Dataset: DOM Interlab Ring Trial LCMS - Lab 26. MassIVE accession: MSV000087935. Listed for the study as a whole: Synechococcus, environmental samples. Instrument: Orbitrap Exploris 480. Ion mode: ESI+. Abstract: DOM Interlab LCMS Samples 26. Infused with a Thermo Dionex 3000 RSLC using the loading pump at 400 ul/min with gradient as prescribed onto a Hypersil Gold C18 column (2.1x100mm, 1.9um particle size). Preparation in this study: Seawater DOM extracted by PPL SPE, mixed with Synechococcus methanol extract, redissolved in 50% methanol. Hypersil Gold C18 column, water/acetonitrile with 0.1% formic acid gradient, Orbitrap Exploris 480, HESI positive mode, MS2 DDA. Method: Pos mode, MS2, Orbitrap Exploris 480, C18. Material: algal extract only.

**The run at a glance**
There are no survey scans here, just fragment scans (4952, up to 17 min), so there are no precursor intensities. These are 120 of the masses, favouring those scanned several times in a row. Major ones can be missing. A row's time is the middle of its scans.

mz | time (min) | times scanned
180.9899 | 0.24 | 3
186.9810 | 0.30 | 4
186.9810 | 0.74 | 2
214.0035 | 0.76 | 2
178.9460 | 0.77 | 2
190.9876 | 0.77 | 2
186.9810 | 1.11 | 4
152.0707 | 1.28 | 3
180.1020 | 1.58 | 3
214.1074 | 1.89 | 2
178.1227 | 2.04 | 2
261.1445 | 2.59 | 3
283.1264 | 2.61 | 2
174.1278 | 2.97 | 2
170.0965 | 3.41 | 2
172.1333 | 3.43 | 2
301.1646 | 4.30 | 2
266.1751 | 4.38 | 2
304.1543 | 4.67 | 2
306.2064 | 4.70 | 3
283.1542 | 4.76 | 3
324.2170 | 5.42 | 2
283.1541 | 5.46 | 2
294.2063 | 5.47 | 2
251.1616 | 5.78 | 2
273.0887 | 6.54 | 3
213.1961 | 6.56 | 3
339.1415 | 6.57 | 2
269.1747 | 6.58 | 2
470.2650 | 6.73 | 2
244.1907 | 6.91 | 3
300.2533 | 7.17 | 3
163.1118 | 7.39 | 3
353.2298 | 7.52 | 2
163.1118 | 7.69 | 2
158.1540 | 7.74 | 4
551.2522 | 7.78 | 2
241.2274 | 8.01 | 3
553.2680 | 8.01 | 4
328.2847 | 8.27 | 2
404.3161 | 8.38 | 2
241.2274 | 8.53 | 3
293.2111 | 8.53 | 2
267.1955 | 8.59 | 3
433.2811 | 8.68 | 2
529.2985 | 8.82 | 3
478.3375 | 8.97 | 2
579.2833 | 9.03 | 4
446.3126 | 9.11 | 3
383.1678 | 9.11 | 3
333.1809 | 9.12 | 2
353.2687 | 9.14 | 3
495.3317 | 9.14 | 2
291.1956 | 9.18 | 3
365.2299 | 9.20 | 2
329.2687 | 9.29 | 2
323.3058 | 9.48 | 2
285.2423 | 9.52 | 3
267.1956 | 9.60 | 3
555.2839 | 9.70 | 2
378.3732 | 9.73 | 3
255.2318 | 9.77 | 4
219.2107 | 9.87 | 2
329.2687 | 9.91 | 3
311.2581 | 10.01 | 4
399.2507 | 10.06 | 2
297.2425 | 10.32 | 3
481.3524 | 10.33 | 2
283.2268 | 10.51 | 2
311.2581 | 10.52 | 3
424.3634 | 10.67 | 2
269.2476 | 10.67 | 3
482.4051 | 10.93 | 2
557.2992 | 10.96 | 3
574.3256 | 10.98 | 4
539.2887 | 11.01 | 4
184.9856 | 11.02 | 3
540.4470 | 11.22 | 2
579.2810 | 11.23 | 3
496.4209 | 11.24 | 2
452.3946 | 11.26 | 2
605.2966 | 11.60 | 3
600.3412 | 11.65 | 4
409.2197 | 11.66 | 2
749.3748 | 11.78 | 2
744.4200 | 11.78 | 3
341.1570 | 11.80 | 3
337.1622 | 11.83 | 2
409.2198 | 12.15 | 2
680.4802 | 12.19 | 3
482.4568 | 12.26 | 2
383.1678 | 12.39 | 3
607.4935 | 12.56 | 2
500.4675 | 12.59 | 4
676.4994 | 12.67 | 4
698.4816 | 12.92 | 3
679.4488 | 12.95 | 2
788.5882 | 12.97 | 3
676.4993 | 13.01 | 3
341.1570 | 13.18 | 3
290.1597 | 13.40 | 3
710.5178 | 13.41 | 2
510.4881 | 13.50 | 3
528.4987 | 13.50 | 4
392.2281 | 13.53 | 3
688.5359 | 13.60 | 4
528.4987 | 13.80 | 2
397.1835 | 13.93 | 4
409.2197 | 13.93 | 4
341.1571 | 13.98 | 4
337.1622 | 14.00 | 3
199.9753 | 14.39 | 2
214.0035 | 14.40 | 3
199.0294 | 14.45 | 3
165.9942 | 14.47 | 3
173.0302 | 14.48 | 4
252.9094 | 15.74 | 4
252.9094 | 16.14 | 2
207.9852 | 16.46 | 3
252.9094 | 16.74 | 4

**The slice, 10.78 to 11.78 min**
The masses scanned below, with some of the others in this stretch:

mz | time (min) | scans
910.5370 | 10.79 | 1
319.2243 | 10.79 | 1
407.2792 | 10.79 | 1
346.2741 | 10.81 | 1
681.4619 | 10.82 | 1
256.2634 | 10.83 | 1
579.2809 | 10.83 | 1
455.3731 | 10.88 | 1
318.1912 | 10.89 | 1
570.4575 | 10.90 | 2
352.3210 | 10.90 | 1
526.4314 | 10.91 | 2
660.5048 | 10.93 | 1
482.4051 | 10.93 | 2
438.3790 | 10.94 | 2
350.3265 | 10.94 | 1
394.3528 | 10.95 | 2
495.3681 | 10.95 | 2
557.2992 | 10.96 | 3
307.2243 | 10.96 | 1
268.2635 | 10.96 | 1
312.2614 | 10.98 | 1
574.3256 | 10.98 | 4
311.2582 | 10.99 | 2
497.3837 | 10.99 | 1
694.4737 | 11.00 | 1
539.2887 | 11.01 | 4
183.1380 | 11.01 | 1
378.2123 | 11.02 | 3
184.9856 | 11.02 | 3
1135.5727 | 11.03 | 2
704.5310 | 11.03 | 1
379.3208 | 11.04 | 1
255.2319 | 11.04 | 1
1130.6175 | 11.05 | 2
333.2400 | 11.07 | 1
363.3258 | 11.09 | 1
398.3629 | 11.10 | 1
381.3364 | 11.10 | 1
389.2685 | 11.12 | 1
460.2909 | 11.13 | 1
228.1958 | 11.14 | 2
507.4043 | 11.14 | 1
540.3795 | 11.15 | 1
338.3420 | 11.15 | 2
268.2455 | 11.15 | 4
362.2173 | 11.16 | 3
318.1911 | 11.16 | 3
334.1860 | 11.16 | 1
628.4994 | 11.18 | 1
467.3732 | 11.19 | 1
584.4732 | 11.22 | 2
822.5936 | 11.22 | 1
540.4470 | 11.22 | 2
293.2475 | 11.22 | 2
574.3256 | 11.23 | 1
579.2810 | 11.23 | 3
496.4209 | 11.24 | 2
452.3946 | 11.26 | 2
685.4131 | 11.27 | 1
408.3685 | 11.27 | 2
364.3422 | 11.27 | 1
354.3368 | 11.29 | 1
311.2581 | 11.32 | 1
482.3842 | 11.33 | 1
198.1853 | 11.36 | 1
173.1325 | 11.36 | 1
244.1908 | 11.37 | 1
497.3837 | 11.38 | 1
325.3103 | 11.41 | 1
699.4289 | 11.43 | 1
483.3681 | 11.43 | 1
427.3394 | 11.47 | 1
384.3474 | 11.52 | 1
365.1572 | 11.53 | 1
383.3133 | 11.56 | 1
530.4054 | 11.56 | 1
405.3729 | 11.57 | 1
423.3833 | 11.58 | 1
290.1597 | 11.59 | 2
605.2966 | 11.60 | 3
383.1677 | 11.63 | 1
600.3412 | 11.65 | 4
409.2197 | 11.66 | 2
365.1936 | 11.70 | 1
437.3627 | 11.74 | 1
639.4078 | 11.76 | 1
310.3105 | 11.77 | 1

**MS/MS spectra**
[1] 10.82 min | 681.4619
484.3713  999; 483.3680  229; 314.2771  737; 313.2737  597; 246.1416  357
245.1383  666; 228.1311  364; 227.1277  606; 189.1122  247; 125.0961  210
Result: Fragments with one fitting formula: 125.0961 C8H13O+.

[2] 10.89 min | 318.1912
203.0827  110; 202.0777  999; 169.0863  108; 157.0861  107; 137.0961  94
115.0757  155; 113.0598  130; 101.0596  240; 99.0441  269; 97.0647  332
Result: Best ion formula, uncertain: C15H28NO6+. This spectrum alone may not be enough to confirm it.
Peaks:
- 169.0863: C9H13O3+ (C6H15NO3 lost)
- 157.0861: C8H13O3+ (C7H15NO3 lost)
- 137.0961: C9H13O+ (C6H15NO5 lost)
- 115.0757: C6H11O2+
- 113.0598: C6H9O2+
- 101.0596: C5H9O2+
- 99.0441: C5H7O2+
- 97.0647: C6H9O+

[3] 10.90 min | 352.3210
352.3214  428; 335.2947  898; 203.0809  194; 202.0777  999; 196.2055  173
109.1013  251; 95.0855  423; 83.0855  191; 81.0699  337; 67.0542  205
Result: Best ion formula, uncertain: C22H42NO2+.
Peaks:
- 352.3214: C22H42NO2+ precursor
- 335.2947: C22H39O2+ (NH3 lost)
- 196.2055: C13H26N+ (C9H16O2 lost)
- 109.1013: C8H13+
- 95.0855: C7H11+
- 83.0855: C6H11+
- 81.0699: C6H9+
- 67.0542: C5H7+

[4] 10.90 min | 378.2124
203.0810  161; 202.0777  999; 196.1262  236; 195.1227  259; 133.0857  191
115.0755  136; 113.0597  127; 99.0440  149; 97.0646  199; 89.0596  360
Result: Best ion formula, uncertain: C17H32NO8+. This spectrum alone may not be enough to confirm it.
Peaks:
- 195.1227: C8H19O5+ (C9H13NO3 lost)
- 133.0857: C6H13O3+
- 115.0755: C6H11O2+
- 113.0597: C6H9O2+
- 99.0440: C5H7O2+
- 97.0646: C6H9O+
- 89.0596: C4H9O2+

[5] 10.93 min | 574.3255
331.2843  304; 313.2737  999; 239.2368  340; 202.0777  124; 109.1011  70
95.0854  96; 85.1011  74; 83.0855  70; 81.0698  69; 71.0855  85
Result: Tentatively the lipid SQMG 16:0 (C25H48O11S, [M+NH4]+).
Peaks:
- 331.2843: C19H39O4+
- 313.2737: C19H37O3+
- 239.2368: C16H31O+
- 109.1011: C8H13+
- 95.0854: C7H11+
- 85.1011: C6H13+
- 83.0855: C6H11+
- 81.0698: C6H9+
- 71.0855: C5H11+

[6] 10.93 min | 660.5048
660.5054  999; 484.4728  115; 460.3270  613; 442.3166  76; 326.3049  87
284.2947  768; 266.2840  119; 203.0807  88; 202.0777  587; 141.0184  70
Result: C36H70NO9+; most likely C36H69NO9 as [M+H]+. No structure assigned.
Peaks:
- 660.5054: C36H70NO9+ precursor
- 484.4728: C30H62NO3+ (C6H8O6 lost)
- 460.3270: C24H46NO7+
- 442.3166: C24H44NO6+
- 326.3049: C20H40NO2+
- 284.2947: C18H38NO+
- 266.2840: C18H36N+
- 141.0184: C6H5O4+

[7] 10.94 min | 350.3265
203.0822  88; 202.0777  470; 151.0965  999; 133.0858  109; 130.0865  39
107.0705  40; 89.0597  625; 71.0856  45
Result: [M+NH4]+ of C19H40O4; a weak lead is 2-[2-(2-tridecoxyethoxy)ethoxy]ethanol, CCCCCCCCCCCCCOCCOCCOCCO or something close to it.
Ranked candidates for C19H40O4 [M+NH4]+:
- 2-[2-(2-tridecoxyethoxy)ethoxy]ethanol, CCCCCCCCCCCCCOCCOCCOCCO, p=0.38
- 2-[2-(2-tridecan-2-yloxyethoxy)ethoxy]ethanol, CCCCCCCCCCCC(C)OCCOCCOCCO, p=0.05
- 2-[2-(2-tridecan-6-yloxyethoxy)ethoxy]ethanol, CCCCCCCC(CCCCC)OCCOCCOCCO, p=0.04
- other, p=0.53
Peaks:
- 151.0965: C6H15O4+ (C13H29N lost)
- 71.0856: C5H11+

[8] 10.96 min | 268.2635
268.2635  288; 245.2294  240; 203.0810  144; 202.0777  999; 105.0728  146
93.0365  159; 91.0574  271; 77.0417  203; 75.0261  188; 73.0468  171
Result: No confident match or formula.

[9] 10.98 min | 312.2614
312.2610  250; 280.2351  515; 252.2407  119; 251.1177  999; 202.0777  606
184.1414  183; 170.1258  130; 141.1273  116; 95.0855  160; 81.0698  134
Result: Ion formula C19H35O3+; adduct and structure open. What was isolated is the M+1 isotope of that ion.

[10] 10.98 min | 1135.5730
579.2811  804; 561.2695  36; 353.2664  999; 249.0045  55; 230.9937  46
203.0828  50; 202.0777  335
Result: Elutes with scan 5, and together they fit one molecule, C25H48O11S, as [M+NH4]+ there and [2M+Na]+ here. Tentatively the lipid SQMG 16:0 (C25H48O11S, [2M+Na]+). This ion alone may not settle the call.
Peaks:
- 353.2664: C19H38NaO4+

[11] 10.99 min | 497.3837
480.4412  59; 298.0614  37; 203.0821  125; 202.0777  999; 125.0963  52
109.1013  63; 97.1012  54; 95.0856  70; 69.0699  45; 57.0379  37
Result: Fragments with one fitting formula: 125.0963 C8H13O+, 109.1013 C8H13+, 97.1012 C7H13+, 95.0856 C7H11+.

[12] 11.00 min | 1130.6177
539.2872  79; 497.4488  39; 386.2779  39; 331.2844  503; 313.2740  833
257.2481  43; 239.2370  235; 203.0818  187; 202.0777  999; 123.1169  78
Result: Comes out with scan 5, and the two masses fit one molecule, C25H48O11S, as [M+NH4]+ there and [2M+NH4]+ here. Tentatively the lipid SQMG 16:0 (C25H48O11S, [2M+NH4]+). This ion alone may not settle the call.
Peaks:
- 331.2844: C19H39O4+
- 313.2740: C19H37O3+
- 257.2481: C16H33O2+
- 239.2370: C16H31O+
- 123.1169: C9H15+

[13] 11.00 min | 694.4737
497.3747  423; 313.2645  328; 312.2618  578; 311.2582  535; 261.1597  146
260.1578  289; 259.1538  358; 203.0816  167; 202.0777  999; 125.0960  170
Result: Fragments with one fitting formula: 125.0960 C8H13O+.

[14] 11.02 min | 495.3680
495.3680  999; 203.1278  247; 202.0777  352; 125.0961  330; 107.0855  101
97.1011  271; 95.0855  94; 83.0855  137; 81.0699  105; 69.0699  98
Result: Best ion formula, uncertain: C29H51O6+.
Peaks:
- 495.3680: C29H51O6+ precursor
- 203.1278: C10H19O4+
- 125.0961: C8H13O+
- 107.0855: C8H11+
- 97.1011: C7H13+
- 95.0855: C7H11+
- 83.0855: C6H11+
- 81.0699: C6H9+
- 69.0699: C5H9+

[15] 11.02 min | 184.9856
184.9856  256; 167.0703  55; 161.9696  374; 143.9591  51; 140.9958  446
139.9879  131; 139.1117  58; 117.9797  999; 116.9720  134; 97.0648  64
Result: Likely inorganic or metal-containing ion.

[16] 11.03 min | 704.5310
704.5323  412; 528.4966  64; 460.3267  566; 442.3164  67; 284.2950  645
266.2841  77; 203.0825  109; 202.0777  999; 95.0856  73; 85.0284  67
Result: [M+H]+ of C38H73NO10; a weak lead is Alpha-Galactouronosylceramide II, CCCCCCCCCCCCCCCC(O)C(COC1OC(C(=O)O)C(O)C(O)C1O)NC(=O)C(O)CCCCCCCCCCCC or something close to it.
Peaks:
- 704.5323: C38H74NO10+ precursor
- 460.3267: C24H46NO7+
- 442.3164: C24H44NO6+
- 284.2950: C18H38NO+
- 266.2841: C18H36N+
- 95.0856: C7H11+
- 85.0284: C4H5O2+

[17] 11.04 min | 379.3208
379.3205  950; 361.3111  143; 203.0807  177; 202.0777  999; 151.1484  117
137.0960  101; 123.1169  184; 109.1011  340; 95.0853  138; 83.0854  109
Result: Ion formula C24H43O3+; adduct and structure open.

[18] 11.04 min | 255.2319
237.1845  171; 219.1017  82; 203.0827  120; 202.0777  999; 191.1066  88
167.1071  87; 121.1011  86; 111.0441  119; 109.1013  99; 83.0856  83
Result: Best ion formula, uncertain: C16H31O2+. This spectrum alone may not be enough to confirm it. Some main peaks are unassigned, so the spectrum may be mixed.

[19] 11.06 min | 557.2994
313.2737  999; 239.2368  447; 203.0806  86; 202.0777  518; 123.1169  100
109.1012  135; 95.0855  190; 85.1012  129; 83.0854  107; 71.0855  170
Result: Appears at about the same time as scan 5, and the two masses fit one molecule, C25H48O11S, as [M+NH4]+ there and [M+H]+ here. Tentatively the lipid SQMG 16:0 (C25H48O11S, [M+H]+).
Peaks:
- 313.2737: C19H37O3+
- 239.2368: C16H31O+
- 123.1169: C9H15+
- 109.1012: C8H13+
- 95.0855: C7H11+
- 85.1012: C6H13+
- 83.0854: C6H11+
- 71.0855: C5H11+

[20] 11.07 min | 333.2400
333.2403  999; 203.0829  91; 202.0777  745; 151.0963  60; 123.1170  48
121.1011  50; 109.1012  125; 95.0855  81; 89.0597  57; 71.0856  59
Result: Ion formula C19H34NaO3+; adduct and structure open. This ion alone may not settle the call.

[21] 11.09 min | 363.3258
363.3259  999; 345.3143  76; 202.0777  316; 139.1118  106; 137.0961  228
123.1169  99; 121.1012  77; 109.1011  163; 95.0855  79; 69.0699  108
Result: Best ion formula, uncertain: C24H43O2+.
Peaks:
- 363.3259: C24H43O2+ precursor
- 345.3143: C24H41O+ (H2O lost)
- 139.1118: C9H15O+
- 137.0961: C9H13O+
- 123.1169: C9H15+
- 121.1012: C9H13+
- 109.1011: C8H13+
- 95.0855: C7H11+
- 69.0699: C5H9+

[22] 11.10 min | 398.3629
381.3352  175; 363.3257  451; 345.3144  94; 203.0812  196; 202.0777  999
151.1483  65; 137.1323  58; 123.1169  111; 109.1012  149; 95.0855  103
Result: C24H48NO3+; most likely C24H44O3 as [M+NH4]+. No structure assigned.

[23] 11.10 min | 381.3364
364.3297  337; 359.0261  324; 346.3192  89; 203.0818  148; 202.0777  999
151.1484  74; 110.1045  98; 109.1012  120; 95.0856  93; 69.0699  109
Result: Appears at about the same time as scan 22, and together they fit one molecule, C24H44O3, as [M+NH4]+ there and [M+H]+ here. So this ion is probably C24H45O3+.

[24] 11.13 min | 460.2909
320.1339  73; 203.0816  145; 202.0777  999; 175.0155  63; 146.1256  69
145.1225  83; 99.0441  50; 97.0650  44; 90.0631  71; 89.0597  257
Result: Fragments with one fitting formula: 145.1225 C8H17O2+, 99.0441 C5H7O2+, 89.0597 C4H9O2+. Commonly read as 89.0597 (polyethylene glycol unit), though other structures fit.

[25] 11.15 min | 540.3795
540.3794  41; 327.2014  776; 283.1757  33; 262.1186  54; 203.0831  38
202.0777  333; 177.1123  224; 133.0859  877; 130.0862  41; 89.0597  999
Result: Fragments with one fitting formula: 133.0859 C6H13O3+, 89.0597 C4H9O2+. Commonly read as 133.0859 (polyethylene glycol unit), 89.0597 (polyethylene glycol unit), though other structures fit.

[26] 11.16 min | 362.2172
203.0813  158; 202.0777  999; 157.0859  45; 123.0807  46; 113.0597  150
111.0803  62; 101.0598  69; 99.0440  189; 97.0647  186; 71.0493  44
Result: Ion formula C17H32NO7+; adduct and structure open. This ion alone may not settle the call. Some main peaks are unassigned, so the spectrum may be mixed.

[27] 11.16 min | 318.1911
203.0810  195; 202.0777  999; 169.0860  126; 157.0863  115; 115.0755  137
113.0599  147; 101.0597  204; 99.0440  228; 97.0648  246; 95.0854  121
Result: Best ion formula, uncertain: C15H28NO6+. This spectrum alone may not be enough to confirm it.
Peaks:
- 169.0860: C9H13O3+ (C6H15NO3 lost)
- 157.0863: C8H13O3+ (C7H15NO3 lost)
- 115.0755: C6H11O2+
- 113.0599: C6H9O2+
- 101.0597: C5H9O2+
- 99.0440: C5H7O2+
- 97.0648: C6H9O+
- 95.0854: C7H11+

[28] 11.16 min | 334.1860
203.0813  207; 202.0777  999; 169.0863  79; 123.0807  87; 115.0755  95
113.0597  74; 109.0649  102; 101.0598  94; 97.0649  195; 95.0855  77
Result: Best ion formula, uncertain: C15H28NO7+. This ion alone may not settle the call. Some main peaks are unassigned, so the spectrum may be mixed.

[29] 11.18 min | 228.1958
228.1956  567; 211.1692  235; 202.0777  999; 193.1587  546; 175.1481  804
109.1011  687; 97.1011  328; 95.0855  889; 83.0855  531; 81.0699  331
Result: Ion formula C13H26NO2+; adduct and structure open.
Peaks:
- 228.1956: C13H26NO2+ precursor
- 211.1692: C13H23O2+ (NH3 lost)
- 193.1587: C13H21O+ (H2O + NH3 lost)
- 175.1481: C13H19+ (2 H2O + NH3 lost)
- 109.1011: C8H13+ (C5H13NO2 lost)
- 97.1011: C7H13+ (C6H13NO2 lost)
- 95.0855: C7H11+ (C6H15NO2 lost)
- 83.0855: C6H11+ (C7H15NO2 lost)
- 81.0699: C6H9+ (C7H17NO2 lost)

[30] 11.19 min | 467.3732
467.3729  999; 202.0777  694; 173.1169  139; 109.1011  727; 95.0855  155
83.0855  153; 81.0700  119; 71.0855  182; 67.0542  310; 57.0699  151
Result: Best ion formula, uncertain: C28H51O5+.
Peaks:
- 467.3729: C28H51O5+ precursor
- 173.1169: C9H17O3+
- 109.1011: C8H13+
- 95.0855: C7H11+
- 83.0855: C6H11+
- 81.0700: C6H9+
- 71.0855: C5H11+
- 67.0542: C5H7+
- 57.0699: C4H9+

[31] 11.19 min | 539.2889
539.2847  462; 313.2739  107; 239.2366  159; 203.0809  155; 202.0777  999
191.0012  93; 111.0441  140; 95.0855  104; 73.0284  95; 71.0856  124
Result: This mass peaks at the same time as that of scan 5, and the two masses fit one molecule, C25H48O11S, as [M+NH4]+ there and [M+H-H2O]+ here. Going by this scan only: Fragments with one fitting formula: 111.0441 C6H7O2+, 95.0855 C7H11+, 73.0284 C3H5O2+, 71.0856 C5H11+. Tentative formulas, best first: C25H47O10S+ 0.12.

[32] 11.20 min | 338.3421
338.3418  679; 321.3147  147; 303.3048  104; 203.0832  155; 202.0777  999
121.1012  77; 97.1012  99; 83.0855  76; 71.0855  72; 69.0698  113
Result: Ion formula C22H44NO+; adduct and structure open.

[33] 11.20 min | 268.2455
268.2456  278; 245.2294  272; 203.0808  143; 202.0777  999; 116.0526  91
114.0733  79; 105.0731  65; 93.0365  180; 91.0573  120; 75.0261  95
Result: Unassigned.

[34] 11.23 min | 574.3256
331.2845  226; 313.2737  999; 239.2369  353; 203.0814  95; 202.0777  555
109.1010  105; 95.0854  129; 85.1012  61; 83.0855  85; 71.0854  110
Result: Tentatively the lipid SQMG 16:0 (C25H48O11S, [M+NH4]+).
Peaks:
- 331.2845: C19H39O4+
- 313.2737: C19H37O3+
- 239.2369: C16H31O+
- 109.1010: C8H13+
- 95.0854: C7H11+
- 85.1012: C6H13+
- 83.0855: C6H11+
- 71.0854: C5H11+

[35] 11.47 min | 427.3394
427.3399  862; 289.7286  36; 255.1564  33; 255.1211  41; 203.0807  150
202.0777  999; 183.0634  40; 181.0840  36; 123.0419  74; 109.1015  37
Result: Tentative formulas, best first: C23H48NaO5+ 0.09.

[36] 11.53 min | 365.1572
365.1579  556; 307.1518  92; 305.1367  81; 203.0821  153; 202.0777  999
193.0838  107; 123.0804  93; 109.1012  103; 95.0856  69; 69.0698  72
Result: Fragments with one fitting formula: 123.0804 C8H11O+, 109.1012 C8H13+, 95.0856 C7H11+, 69.0698 C5H9+. Tentative formulas, best first: C23H25O2S+ 0.21; C17H26NaO7+ 0.09.

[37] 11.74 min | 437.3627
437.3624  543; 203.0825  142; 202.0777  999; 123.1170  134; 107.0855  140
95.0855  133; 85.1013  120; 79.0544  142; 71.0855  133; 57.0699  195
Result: Best ion formula, uncertain: C27H49O4+.
Peaks:
- 437.3624: C27H49O4+ precursor
- 123.1170: C9H15+
- 107.0855: C8H11+
- 95.0855: C7H11+
- 85.1013: C6H13+
- 79.0544: C6H7+
- 71.0855: C5H11+
- 57.0699: C4H9+

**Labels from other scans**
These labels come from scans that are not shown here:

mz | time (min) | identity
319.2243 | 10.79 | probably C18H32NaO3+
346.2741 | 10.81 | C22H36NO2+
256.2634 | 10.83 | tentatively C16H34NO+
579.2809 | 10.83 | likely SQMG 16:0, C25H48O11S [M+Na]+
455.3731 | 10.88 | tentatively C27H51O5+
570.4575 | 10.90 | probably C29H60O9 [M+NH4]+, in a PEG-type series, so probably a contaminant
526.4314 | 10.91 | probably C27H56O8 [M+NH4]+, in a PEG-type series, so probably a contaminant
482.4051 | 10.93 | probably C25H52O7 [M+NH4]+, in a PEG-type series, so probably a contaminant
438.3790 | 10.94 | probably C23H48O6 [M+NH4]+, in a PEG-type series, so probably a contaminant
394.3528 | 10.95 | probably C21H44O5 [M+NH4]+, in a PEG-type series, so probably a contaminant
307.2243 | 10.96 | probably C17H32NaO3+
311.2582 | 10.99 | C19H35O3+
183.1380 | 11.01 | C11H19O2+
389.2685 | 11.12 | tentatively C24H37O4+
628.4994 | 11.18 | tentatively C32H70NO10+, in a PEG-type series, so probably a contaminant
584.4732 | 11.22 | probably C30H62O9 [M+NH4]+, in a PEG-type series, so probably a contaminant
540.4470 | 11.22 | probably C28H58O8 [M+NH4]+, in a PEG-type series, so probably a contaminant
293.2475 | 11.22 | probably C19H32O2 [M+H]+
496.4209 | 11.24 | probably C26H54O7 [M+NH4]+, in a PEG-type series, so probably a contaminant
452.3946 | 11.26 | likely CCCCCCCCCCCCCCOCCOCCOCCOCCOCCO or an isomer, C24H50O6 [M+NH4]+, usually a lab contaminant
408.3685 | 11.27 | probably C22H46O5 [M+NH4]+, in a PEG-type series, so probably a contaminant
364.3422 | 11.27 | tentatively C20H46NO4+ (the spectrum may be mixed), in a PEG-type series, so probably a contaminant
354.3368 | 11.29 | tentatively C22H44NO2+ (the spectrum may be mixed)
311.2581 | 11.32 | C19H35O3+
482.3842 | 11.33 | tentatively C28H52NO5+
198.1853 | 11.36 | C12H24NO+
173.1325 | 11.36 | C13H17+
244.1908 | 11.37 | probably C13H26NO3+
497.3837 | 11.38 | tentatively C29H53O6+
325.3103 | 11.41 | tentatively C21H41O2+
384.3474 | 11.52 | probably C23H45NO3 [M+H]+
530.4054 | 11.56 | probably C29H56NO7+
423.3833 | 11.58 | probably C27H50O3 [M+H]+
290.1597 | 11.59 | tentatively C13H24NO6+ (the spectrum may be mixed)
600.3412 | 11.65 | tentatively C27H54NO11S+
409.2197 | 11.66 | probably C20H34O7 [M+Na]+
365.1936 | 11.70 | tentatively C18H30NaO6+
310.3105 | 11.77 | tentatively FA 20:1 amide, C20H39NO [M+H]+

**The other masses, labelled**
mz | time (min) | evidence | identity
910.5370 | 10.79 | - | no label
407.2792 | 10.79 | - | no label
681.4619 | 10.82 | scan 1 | no label
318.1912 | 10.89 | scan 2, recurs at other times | tentatively C15H28NO6+ (perhaps background, or a peak's tail)
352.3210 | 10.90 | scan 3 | tentatively C22H42NO2+
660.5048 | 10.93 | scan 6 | probably C36H69NO9 [M+H]+
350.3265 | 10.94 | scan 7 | tentatively 2-[2-(2-tridecoxyethoxy)ethoxy]ethanol or an isomer, C19H40O4 [M+NH4]+, usually a lab contaminant
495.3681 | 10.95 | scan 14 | tentatively C29H51O6+
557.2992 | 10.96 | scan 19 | tentatively SQMG 16:0, C25H48O11S [M+H]+
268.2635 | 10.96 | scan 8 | no label
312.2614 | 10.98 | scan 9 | perhaps an isotope peak of C19H35O3+
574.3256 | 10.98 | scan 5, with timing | probably [M+NH4]+ of the molecule that gives 557.2992 (tentatively SQMG 16:0)
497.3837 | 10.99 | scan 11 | no label
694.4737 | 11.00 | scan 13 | no label
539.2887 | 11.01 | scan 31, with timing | probably [M+H-H2O]+ of the molecule that gives 557.2992 (tentatively SQMG 16:0)
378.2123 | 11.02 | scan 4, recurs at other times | tentatively C17H32NO8+ (perhaps background, or a peak's tail)
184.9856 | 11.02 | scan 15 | probably an inorganic or metal-containing ion
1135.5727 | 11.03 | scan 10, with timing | probably [2M+Na]+ of the molecule that gives 557.2992 (tentatively SQMG 16:0)
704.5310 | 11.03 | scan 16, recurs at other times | tentatively Alpha-Galactouronosylceramide II or an isomer, C38H73NO10 [M+H]+ (perhaps background, or a peak's tail)
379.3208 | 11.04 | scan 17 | probably C24H43O3+
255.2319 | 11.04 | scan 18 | tentatively C16H31O2+ (the spectrum may be mixed)
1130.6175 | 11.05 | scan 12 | tentatively SQMG 16:0, C25H48O11S [2M+NH4]+
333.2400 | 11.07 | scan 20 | probably C19H34NaO3+
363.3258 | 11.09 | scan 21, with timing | probably [M+H-H2O]+ of the molecule that gives 398.3629 (C24H44O3)
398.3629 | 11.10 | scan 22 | probably C24H44O3 [M+NH4]+
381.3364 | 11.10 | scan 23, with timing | probably [M+H]+ of the molecule that gives 398.3629 (C24H44O3)
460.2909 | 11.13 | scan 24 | no label
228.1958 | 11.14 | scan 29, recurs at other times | C13H26NO2+ (perhaps background, or a peak's tail)
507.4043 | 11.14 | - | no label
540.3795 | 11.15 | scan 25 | no label
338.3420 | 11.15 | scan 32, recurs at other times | probably C22H44NO+ (perhaps background, or a peak's tail)
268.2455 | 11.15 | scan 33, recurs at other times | no label (perhaps background, or a peak's tail)
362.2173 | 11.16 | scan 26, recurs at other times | probably C17H32NO7+ (the spectrum may be mixed) (perhaps background, or a peak's tail)
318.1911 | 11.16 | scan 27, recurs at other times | tentatively C15H28NO6+ (perhaps background, or a peak's tail)
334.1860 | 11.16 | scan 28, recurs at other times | tentatively C15H28NO7+ (the spectrum may be mixed) (perhaps background, or a peak's tail)
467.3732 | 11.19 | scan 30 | tentatively C28H51O5+
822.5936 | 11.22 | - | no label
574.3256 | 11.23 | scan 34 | tentatively SQMG 16:0, C25H48O11S [M+NH4]+
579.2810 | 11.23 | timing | probably [M+Na]+ of the molecule that gives 574.3256 (tentatively SQMG 16:0)
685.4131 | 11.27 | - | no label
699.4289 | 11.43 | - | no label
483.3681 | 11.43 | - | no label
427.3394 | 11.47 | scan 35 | no label
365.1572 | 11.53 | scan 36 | no label
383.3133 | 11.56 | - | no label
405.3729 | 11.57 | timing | probably [M+H-H2O]+ of the molecule that gives 423.3833 (C27H50O3)
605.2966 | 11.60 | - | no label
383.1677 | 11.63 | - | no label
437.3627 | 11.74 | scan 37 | tentatively C27H49O4+
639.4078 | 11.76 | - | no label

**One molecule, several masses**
- At 10.96 min, 4 masses probably come from one molecule, tentatively SQMG 16:0 (C25H48O11S): 557.2992 [M+H]+, 574.3256 [M+NH4]+, 539.2887 [M+H-H2O]+ and 1135.5727 [2M+Na]+.
- At 11.10 min, 3 masses probably come from one molecule, C24H44O3: 398.3629 [M+NH4]+, 381.3364 [M+H]+ and 363.3258 [M+H-H2O]+.
- At 11.23 min, 2 masses probably come from one molecule, tentatively SQMG 16:0 (C25H48O11S): 574.3256 [M+NH4]+ and 579.2810 [M+Na]+.
- At 11.58 min, 2 masses probably come from one molecule, C27H50O3: 423.3833 [M+H]+ and 405.3729 [M+H-H2O]+.